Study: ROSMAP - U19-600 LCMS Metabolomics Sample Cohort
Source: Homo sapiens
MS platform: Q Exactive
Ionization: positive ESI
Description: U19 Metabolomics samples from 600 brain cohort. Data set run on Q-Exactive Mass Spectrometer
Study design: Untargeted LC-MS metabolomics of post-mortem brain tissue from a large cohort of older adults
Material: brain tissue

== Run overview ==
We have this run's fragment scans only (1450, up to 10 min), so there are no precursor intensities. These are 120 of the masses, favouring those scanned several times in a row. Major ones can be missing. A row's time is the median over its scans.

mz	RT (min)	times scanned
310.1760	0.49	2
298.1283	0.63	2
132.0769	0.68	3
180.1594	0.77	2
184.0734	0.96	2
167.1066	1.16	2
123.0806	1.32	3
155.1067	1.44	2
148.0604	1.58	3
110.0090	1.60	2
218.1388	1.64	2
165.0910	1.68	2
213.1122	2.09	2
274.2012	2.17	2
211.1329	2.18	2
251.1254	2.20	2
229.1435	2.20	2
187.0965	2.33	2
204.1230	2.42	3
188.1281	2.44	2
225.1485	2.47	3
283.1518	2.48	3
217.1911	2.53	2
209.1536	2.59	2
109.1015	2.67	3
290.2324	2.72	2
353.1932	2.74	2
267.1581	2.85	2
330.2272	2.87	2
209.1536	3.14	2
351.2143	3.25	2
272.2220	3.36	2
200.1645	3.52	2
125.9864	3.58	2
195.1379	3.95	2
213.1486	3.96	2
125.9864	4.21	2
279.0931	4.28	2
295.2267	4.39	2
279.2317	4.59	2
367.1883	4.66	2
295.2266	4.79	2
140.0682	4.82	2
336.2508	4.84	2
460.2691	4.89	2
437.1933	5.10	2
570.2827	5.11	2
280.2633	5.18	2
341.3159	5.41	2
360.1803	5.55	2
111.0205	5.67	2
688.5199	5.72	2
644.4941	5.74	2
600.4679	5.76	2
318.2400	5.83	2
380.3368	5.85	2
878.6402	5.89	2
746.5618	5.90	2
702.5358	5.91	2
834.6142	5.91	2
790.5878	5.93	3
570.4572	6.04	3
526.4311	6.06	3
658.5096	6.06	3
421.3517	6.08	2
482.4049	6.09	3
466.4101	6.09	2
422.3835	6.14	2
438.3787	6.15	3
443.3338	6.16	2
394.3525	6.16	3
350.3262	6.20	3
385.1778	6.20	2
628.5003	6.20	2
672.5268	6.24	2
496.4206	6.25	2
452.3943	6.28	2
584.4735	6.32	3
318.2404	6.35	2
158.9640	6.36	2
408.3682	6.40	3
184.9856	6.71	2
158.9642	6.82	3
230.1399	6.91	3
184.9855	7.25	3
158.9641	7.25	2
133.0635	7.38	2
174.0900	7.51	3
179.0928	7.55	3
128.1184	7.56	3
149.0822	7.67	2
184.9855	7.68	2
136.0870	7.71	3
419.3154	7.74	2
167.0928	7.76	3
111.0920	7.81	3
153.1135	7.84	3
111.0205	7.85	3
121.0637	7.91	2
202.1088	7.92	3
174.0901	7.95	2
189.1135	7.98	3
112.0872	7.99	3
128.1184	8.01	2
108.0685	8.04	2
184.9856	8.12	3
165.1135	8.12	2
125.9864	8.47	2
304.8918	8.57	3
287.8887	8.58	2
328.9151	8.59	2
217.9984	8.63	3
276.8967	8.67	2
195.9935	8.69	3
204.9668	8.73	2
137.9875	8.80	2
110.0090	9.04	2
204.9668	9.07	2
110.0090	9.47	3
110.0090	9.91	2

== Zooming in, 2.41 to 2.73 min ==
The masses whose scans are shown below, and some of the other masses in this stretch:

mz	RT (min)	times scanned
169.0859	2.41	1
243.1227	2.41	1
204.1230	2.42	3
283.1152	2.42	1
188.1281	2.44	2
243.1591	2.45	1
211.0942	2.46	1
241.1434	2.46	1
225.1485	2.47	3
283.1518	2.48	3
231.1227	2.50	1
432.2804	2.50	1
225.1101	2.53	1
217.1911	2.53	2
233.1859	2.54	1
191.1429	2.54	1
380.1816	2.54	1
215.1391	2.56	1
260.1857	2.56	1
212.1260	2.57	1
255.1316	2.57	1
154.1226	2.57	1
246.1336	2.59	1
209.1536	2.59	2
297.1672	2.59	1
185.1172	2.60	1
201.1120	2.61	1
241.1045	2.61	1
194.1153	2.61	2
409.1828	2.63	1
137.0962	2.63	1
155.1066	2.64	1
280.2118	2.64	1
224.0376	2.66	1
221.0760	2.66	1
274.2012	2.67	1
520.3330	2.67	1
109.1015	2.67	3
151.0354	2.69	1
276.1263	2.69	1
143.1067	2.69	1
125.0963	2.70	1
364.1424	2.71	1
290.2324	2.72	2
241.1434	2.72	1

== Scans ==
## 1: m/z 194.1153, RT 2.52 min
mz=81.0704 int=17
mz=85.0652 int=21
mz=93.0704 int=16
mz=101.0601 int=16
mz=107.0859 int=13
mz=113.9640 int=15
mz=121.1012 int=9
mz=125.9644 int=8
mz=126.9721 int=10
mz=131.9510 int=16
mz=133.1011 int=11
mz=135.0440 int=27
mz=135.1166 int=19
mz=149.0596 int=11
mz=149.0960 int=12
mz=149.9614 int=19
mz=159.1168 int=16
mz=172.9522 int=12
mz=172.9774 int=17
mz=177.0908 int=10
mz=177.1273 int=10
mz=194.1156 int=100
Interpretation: Fragments with one fitting formula: 101.0601 C5H9O2+, 85.0652 C5H9O+, 81.0704 C6H9+.

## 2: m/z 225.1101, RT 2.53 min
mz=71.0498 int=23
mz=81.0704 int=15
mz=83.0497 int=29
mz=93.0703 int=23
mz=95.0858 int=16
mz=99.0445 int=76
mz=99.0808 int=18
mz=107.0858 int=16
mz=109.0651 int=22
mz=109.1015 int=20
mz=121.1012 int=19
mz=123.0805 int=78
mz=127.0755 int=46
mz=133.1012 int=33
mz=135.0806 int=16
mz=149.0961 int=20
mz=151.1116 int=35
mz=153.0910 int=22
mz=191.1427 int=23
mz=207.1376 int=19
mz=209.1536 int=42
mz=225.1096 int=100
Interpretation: Ion formula probably C10H18NaO4+. This spectrum alone may not be enough to confirm it.
Peaks: 225.1096 precursor; 153.0910 C9H13O2+; 151.1116 C10H15O+; 149.0961 C10H13O+; 135.0806 C9H11O+; 133.1012 C10H13+; 127.0755 C7H11O2+; 123.0805 C8H11O+; 121.1012 C9H13+; 109.1015 C8H13+; 109.0651 C7H9O+; 107.0858 C8H11+; 99.0808 C6H11O+; 99.0445 C5H7O2+; 95.0858 C7H11+; 93.0703 C7H9+; 83.0497 C5H7O+; 81.0704 C6H9+; 71.0498 C4H7O+

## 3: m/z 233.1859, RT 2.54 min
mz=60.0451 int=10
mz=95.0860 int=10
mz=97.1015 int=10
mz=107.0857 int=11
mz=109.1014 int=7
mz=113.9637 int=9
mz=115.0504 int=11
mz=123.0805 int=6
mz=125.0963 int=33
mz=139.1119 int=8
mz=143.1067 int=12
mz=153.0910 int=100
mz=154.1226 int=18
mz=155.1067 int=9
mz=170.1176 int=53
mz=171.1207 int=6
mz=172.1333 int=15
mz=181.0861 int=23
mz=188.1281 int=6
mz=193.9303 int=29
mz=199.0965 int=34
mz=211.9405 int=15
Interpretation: Ion formula probably C11H25N2O3+. This ion alone may not settle the call. Much of the strong signal is not assigned to this ion.

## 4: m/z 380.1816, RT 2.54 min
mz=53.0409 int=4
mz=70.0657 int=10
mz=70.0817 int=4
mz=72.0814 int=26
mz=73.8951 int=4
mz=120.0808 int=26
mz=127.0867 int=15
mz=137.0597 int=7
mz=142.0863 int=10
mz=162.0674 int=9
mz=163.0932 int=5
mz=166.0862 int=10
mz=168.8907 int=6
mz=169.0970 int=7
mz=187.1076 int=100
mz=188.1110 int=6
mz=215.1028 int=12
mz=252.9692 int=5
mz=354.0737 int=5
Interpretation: Tentatively Asp-Val-Phe, CC(C)C(NC(=O)C(N)CC(=O)O)C(=O)NC(Cc1ccccc1)C(=O)O or a related isomer (C18H25N3O6, [M+H]+).
Peaks: 215.1028 C9H15N2O4+; 187.1076 C8H15N2O3+; 169.0970 C8H13N2O2+; 166.0862 C9H12NO2+; 162.0674 C8H8N3O+; 142.0863 C7H12NO2+; 137.0597 C8H9O2+; 127.0867 C6H11N2O+; 120.0808 C8H10N+; 72.0814 C4H10N+; 70.0657 C4H8N+

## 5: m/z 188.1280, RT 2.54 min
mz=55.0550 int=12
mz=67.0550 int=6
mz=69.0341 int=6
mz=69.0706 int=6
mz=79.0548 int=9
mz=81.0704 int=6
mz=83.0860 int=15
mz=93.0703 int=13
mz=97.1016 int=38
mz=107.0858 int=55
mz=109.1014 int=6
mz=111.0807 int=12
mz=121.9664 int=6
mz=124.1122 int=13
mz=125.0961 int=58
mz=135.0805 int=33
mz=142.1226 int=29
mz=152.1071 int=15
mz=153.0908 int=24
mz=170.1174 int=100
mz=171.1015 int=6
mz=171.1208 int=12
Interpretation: Tentatively 9-amino-9-oxononanoic acid, NC(=O)CCCCCCCC(=O)O (C9H17NO3, [M+H]+).
Peaks: 171.1015 C9H15O3+; 170.1174 C9H16NO2+; 153.0908 C9H13O2+; 152.1071 C9H14NO+; 142.1226 C8H16NO+; 135.0805 C9H11O+; 125.0961 C8H13O+; 124.1122 C8H14N+; 111.0807 C7H11O+; 109.1014 C8H13+; 107.0858 C8H11+; 97.1016 C7H13+; 93.0703 C7H9+; 83.0860 C6H11+; 81.0704 C6H9+; 79.0548 C6H7+; 69.0706 C5H9+; 69.0341 C4H5O+; 67.0550 C5H7+; 55.0550 C4H7+
Candidates for C9H17NO3 [M+H]+, with the chance of each: 9-amino-9-oxononanoic acid, NC(=O)CCCCCCCC(=O)O, p=0.52; 8-amino-7-oxononanoic acid, CC(N)C(=O)CCCCCC(=O)O, p=0.07; 8-amino-2-methyl-8-oxooctanoic acid, CC(CCCCCC(N)=O)C(=O)O, p=0.05; none of these, p=0.36

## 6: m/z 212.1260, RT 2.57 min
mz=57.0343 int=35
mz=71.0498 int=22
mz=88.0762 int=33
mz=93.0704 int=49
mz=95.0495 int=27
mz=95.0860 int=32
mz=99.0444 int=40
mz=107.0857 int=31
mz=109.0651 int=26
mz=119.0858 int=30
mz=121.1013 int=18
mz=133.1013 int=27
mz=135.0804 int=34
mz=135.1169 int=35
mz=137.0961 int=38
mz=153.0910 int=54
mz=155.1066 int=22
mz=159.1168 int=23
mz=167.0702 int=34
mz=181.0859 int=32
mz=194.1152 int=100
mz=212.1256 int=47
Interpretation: Formula candidates: C9H19NNaO3+, score 0.09. Precursor loses H2O to 194.1152. Fragments with one fitting formula: 88.0762 C4H10NO+, 71.0498 C4H7O+.

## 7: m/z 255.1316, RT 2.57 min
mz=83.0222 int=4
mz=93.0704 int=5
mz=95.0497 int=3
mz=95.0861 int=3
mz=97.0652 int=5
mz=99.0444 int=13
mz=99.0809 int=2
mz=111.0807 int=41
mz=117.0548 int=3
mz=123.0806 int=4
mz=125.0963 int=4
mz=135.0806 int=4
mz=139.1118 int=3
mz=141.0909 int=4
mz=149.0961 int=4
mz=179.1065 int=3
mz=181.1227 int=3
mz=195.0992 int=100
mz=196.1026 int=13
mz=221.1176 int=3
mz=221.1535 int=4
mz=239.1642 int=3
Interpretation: Fragments with one fitting formula: 111.0807 C7H11O+, 99.0444 C5H7O2+.

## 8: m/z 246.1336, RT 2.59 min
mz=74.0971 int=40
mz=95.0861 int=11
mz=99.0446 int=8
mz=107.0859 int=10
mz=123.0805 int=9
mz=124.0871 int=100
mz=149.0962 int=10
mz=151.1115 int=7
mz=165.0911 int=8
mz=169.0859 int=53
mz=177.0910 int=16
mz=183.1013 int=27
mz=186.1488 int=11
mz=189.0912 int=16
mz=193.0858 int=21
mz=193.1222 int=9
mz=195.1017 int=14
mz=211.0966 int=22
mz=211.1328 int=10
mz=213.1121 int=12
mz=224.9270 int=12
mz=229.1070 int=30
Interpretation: Ion formula C11H20NO5+; adduct and structure open.
Peaks: 229.1070 C11H17O5+; 211.0966 C11H15O4+; 193.0858 C11H13O3+; 183.1013 C10H15O3+; 169.0859 C9H13O3+; 165.0911 C10H13O2+; 151.1115 C10H15O+; 149.0962 C10H13O+; 123.0805 C8H11O+; 107.0859 C8H11+; 99.0446 C5H7O2+; 95.0861 C7H11+

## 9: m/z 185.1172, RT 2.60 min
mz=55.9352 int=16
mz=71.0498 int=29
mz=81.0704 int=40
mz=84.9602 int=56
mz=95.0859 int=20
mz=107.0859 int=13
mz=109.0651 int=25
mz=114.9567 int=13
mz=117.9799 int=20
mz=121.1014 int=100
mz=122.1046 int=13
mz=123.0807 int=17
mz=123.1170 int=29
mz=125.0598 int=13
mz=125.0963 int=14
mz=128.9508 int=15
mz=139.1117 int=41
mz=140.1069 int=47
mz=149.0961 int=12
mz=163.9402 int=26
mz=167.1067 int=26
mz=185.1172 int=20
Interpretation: Ion C10H17O3+, likely [M+H]+ of C10H16O3; structure open.
Peaks: 185.1172 precursor; 167.1067 C10H15O2+; 149.0961 C10H13O+; 139.1117 C9H15O+; 125.0963 C8H13O+; 125.0598 C7H9O2+; 123.1170 C9H15+; 123.0807 C8H11O+; 121.1014 C9H13+; 109.0651 C7H9O+; 107.0859 C8H11+; 95.0859 C7H11+; 81.0704 C6H9+; 71.0498 C4H7O+

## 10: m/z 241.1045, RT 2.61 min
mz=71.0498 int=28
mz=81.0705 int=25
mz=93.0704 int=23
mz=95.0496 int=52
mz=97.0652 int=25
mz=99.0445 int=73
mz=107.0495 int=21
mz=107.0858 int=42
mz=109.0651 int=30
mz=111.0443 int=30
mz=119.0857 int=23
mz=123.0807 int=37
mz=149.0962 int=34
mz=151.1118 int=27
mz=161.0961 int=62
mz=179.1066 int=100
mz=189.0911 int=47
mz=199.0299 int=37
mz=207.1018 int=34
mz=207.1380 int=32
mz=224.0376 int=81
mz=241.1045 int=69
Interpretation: Fragments with one fitting formula: 99.0445 C5H7O2+, 97.0652 C6H9O+, 81.0705 C6H9+.

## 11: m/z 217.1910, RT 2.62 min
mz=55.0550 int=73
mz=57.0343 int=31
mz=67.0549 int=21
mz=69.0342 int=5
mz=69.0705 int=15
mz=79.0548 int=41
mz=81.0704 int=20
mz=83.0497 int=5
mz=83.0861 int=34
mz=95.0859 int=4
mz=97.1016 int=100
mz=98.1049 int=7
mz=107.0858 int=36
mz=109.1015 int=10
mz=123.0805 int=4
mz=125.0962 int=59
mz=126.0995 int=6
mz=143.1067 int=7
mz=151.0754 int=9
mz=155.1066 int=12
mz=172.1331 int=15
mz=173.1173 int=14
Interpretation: Ion formula probably C11H25N2O2+. This ion alone may not settle the call.
Peaks: 172.1331 C9H18NO2+; 143.1067 C8H15O2+; 125.0962 C8H13O+; 109.1015 C8H13+; 107.0858 C8H11+; 97.1016 C7H13+; 95.0859 C7H11+; 83.0861 C6H11+; 83.0497 C5H7O+; 81.0704 C6H9+; 79.0548 C6H7+; 69.0705 C5H9+; 69.0342 C4H5O+; 67.0549 C5H7+; 57.0343 C3H5O+; 55.0550 C4H7+

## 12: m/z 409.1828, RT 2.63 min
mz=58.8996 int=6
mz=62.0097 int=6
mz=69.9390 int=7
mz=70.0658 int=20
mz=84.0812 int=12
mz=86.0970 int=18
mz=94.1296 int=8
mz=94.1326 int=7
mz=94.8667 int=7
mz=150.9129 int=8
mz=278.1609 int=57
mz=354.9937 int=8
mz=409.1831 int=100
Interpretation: Fragments with one fitting formula: 86.0970 C5H12N+, 84.0812 C5H10N+.

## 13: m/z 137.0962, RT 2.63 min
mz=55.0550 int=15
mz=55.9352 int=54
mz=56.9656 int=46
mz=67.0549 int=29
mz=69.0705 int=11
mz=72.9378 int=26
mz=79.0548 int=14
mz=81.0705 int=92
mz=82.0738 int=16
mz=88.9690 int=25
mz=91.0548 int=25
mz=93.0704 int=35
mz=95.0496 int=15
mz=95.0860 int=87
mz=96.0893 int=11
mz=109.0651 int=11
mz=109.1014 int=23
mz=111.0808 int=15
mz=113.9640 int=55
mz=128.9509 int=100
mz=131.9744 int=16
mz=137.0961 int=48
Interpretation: Ion C9H13O+, likely [M+H]+ of C9H12O; structure open.
Peaks: 137.0961 precursor; 111.0808 C7H11O+; 109.1014 C8H13+; 109.0651 C7H9O+; 95.0860 C7H11+; 95.0496 C6H7O+; 93.0704 C7H9+; 91.0548 C7H7+; 81.0705 C6H9+; 79.0548 C6H7+; 69.0705 C5H9+; 67.0549 C5H7+; 55.0550 C4H7+

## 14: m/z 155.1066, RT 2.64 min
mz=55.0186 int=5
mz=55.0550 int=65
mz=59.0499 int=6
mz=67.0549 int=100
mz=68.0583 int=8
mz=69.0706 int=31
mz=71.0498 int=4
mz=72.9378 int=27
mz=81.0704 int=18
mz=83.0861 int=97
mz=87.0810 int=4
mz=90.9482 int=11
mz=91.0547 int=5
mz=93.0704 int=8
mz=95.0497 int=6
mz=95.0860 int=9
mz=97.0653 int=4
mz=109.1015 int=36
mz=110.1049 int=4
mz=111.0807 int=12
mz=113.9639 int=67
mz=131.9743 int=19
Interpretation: Ion C9H15O2+, likely [M+H]+ of C9H14O2; structure open.
Peaks: 111.0807 C7H11O+; 109.1015 C8H13+; 95.0860 C7H11+; 95.0497 C6H7O+; 93.0704 C7H9+; 91.0547 C7H7+; 87.0810 C5H11O+; 83.0861 C6H11+; 81.0704 C6H9+; 71.0498 C4H7O+; 69.0706 C5H9+; 67.0549 C5H7+; 59.0499 C3H7O+; 55.0550 C4H7+; 55.0186 C3H3O+

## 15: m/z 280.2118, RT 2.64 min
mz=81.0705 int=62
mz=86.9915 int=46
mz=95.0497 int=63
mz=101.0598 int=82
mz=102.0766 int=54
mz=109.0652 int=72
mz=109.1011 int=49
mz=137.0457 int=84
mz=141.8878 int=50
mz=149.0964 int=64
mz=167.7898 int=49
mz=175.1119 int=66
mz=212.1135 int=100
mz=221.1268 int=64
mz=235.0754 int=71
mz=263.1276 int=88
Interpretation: Ion formula C13H30NO5+; adduct and structure open. This ion alone may not settle the call.

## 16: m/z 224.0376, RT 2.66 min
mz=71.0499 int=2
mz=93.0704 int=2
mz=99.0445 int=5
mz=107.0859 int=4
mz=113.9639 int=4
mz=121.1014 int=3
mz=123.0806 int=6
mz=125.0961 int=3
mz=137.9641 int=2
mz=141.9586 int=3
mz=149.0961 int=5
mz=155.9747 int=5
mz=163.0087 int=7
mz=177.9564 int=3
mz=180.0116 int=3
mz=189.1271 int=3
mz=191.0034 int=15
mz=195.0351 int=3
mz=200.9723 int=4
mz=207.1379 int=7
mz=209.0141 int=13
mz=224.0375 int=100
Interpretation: Ion C10H10NO3S+, likely [M+H]+ of C10H9NO3S; structure open.
Peaks: 224.0375 precursor; 209.0141 C9H7NO3S+•; 195.0351 C9H9NO2S+•; 191.0034 C9H5NO2S+•; 180.0116 C8H6NO2S+; 163.0087 C8H5NOS+•; 113.9639 C3NO2S+; 99.0445 C5H7O2+; 93.0704 C7H9+; 71.0499 C4H7O+

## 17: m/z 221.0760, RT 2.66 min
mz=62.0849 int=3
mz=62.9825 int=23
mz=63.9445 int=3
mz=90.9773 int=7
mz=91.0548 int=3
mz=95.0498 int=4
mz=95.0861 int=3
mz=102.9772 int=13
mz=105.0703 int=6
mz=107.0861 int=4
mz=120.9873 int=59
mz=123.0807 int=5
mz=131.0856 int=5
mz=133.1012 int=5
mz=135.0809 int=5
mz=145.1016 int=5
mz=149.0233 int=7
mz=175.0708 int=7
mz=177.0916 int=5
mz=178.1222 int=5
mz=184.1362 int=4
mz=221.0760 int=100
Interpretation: Precursor loses CH2O2 to 175.0708. Fragments with one fitting formula: 145.1016 C11H13+, 135.0809 C9H11O+, 133.1012 C10H13+, 131.0856 C10H11+, 107.0861 C8H11+, 105.0703 C8H9+, 95.0861 C7H11+, 95.0498 C6H7O+, 91.0548 C7H7+.

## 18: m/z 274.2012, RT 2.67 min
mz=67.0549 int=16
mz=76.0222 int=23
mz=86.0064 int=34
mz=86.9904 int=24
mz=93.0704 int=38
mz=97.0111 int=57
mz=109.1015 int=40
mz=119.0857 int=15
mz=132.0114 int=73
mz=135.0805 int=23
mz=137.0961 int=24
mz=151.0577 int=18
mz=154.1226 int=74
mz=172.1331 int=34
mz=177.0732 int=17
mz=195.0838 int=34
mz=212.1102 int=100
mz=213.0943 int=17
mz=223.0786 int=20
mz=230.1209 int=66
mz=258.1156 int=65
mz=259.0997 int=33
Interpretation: Ion formula probably C14H28NO4+. This scan alone may not settle the call. Much of the strong signal is not assigned to this ion.

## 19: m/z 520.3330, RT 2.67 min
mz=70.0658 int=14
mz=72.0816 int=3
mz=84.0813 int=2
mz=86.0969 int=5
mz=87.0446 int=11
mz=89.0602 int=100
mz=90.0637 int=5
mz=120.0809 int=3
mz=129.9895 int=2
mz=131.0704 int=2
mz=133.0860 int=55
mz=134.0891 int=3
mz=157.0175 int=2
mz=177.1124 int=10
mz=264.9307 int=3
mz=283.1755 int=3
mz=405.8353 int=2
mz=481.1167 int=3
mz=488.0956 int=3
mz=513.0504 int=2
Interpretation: Ion formula probably C22H50NO12+.
Peaks: 177.1124 C8H17O4+; 133.0860 C6H13O3+; 89.0602 C4H9O2+; 87.0446 C4H7O2+

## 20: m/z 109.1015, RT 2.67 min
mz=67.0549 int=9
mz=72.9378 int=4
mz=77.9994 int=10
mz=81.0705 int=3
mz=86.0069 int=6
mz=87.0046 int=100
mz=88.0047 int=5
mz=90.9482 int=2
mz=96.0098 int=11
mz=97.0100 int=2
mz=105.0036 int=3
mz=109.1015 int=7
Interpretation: Ion formula C8H13+; adduct and structure open. This scan alone may not settle the call. Much of the strong signal is not assigned to this ion.

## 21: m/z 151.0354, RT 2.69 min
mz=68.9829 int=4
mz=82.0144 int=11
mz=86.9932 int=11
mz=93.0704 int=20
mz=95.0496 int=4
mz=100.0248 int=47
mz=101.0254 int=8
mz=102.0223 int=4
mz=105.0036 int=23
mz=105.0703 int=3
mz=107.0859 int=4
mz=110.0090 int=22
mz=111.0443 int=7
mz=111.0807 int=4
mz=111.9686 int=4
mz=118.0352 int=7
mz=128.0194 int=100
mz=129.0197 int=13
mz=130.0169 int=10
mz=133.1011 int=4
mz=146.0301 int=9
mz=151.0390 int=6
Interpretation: Likely magnesium adduct ion: MgC5H7N2O2+.

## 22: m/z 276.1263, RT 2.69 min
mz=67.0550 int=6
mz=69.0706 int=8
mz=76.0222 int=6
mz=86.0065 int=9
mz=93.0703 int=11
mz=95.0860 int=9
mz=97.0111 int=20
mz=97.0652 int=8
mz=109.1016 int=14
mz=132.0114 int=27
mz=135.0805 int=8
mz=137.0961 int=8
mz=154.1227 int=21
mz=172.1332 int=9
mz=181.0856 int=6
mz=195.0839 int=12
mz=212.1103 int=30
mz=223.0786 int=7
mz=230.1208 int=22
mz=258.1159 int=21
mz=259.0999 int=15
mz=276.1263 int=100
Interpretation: Tentatively 2-(7-carboxyheptyl)-1,3-thiazolidine-4-carboxylic acid, O=C(O)CCCCCCCC1NC(C(=O)O)CS1 (C12H21NO4S, [M+H]+). Class: Carboxylic acids and derivatives.
Peaks: 276.1263 precursor; 259.0999 C12H19O4S+; 258.1159 C12H20NO3S+; 230.1208 C11H20NO2S+; 223.0786 C12H15O2S+; 212.1103 C11H18NOS+; 195.0839 C11H15OS+; 181.0856 C10H13O3+; 172.1332 C9H18NO2+; 154.1227 C9H16NO+; 137.0961 C9H13O+; 135.0805 C9H11O+; 132.0114 C4H6NO2S+; 109.1016 C8H13+; 97.0652 C6H9O+; 97.0111 C5H5S+; 95.0860 C7H11+; 93.0703 C7H9+; 86.0065 C3H4NS+; 76.0222 C2H6NS+; 69.0706 C5H9+; 67.0550 C5H7+
Candidates for C12H21NO4S [M+H]+, with the chance of each: 2-(7-carboxyheptyl)-1,3-thiazolidine-4-carboxylic acid, O=C(O)CCCCCCCC1NC(C(=O)O)CS1, p=0.67; none of these, p=0.33

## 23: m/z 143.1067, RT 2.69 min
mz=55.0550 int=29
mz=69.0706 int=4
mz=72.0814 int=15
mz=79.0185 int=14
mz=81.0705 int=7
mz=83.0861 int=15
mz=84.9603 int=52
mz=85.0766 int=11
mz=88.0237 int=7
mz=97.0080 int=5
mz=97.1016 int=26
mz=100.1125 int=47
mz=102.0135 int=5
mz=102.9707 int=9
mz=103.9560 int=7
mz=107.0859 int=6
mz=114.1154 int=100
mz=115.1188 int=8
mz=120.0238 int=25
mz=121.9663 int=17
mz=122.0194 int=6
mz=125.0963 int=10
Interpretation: Ion C8H15O2+, likely [M+H]+ of C8H14O2; structure open. Much of the strong signal is not assigned to this ion.

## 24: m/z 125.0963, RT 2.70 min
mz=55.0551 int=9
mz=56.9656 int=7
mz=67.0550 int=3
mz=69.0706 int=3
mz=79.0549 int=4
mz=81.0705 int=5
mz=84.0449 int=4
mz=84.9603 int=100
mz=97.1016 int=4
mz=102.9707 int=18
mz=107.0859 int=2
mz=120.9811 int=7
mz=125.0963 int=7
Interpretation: Appears at about the same time as scan 23, and together they fit one molecule, C8H14O2, as [M+H]+ there and [M+H-H2O]+ here. That would make the ion C8H13O+.

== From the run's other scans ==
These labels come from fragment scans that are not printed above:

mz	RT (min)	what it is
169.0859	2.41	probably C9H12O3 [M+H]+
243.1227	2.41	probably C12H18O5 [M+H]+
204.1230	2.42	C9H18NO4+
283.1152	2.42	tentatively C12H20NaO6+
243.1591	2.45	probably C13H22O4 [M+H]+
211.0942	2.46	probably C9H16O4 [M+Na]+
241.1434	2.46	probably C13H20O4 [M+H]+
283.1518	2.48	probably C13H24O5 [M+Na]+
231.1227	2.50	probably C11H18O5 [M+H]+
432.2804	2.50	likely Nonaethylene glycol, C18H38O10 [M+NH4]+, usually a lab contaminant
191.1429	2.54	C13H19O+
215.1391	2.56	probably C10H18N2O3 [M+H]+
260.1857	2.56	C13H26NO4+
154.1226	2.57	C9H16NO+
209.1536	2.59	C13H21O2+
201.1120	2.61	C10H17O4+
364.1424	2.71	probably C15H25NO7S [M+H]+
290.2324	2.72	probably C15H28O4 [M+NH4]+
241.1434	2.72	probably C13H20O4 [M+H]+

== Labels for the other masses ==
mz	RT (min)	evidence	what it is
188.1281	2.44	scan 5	tentatively 9-amino-9-oxononanoic acid, C9H17NO3 [M+H]+
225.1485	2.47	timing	probably [M+H-H2O]+ of the molecule that gives 243.1591 (C13H22O4)
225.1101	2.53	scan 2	tentatively C10H18NaO4+
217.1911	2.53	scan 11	tentatively C11H25N2O2+
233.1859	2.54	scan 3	tentatively C11H25N2O3+ (the spectrum may be mixed)
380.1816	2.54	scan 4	tentatively Asp-Val-Phe or an isomer, C18H25N3O6 [M+H]+
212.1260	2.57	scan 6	unknown
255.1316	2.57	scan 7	unknown
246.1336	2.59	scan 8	C11H20NO5+
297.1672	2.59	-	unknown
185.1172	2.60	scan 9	probably C10H16O3 [M+H]+
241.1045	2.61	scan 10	unknown
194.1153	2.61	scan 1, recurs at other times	unknown (perhaps background, or a peak's tail)
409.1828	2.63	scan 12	unknown
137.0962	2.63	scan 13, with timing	probably [M+H-H2O]+ of the molecule that gives 155.1066 (C9H14O2)
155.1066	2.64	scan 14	probably C9H14O2 [M+H]+
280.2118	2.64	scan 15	probably C13H30NO5+
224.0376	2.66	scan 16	probably C10H9NO3S [M+H]+
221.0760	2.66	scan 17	unknown
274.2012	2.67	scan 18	tentatively C14H28NO4+ (the spectrum may be mixed)
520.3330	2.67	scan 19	tentatively C22H50NO12+
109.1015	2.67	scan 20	probably C8H13+ (the spectrum may be mixed)
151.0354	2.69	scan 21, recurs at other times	probably a magnesium adduct ion (perhaps background, or a peak's tail)
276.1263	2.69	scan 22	tentatively 2-(7-carboxyheptyl)-1,3-thiazolidine-4-carboxylic acid, C12H21NO4S [M+H]+
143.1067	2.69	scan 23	probably C8H14O2 [M+H]+ (the spectrum may be mixed)
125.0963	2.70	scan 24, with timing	probably [M+H-H2O]+ of the molecule that gives 143.1067 (C8H14O2)

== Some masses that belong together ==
- At 2.45 min, 2 masses probably come from one molecule, C13H22O4: 243.1591 [M+H]+ and 225.1485 [M+H-H2O]+.
- At 2.64 min, 2 masses probably come from one molecule, C9H14O2: 155.1066 [M+H]+ and 137.0962 [M+H-H2O]+.
- At 2.69 min, 2 masses probably come from one molecule, C8H14O2: 143.1067 [M+H]+ and 125.0963 [M+H-H2O]+.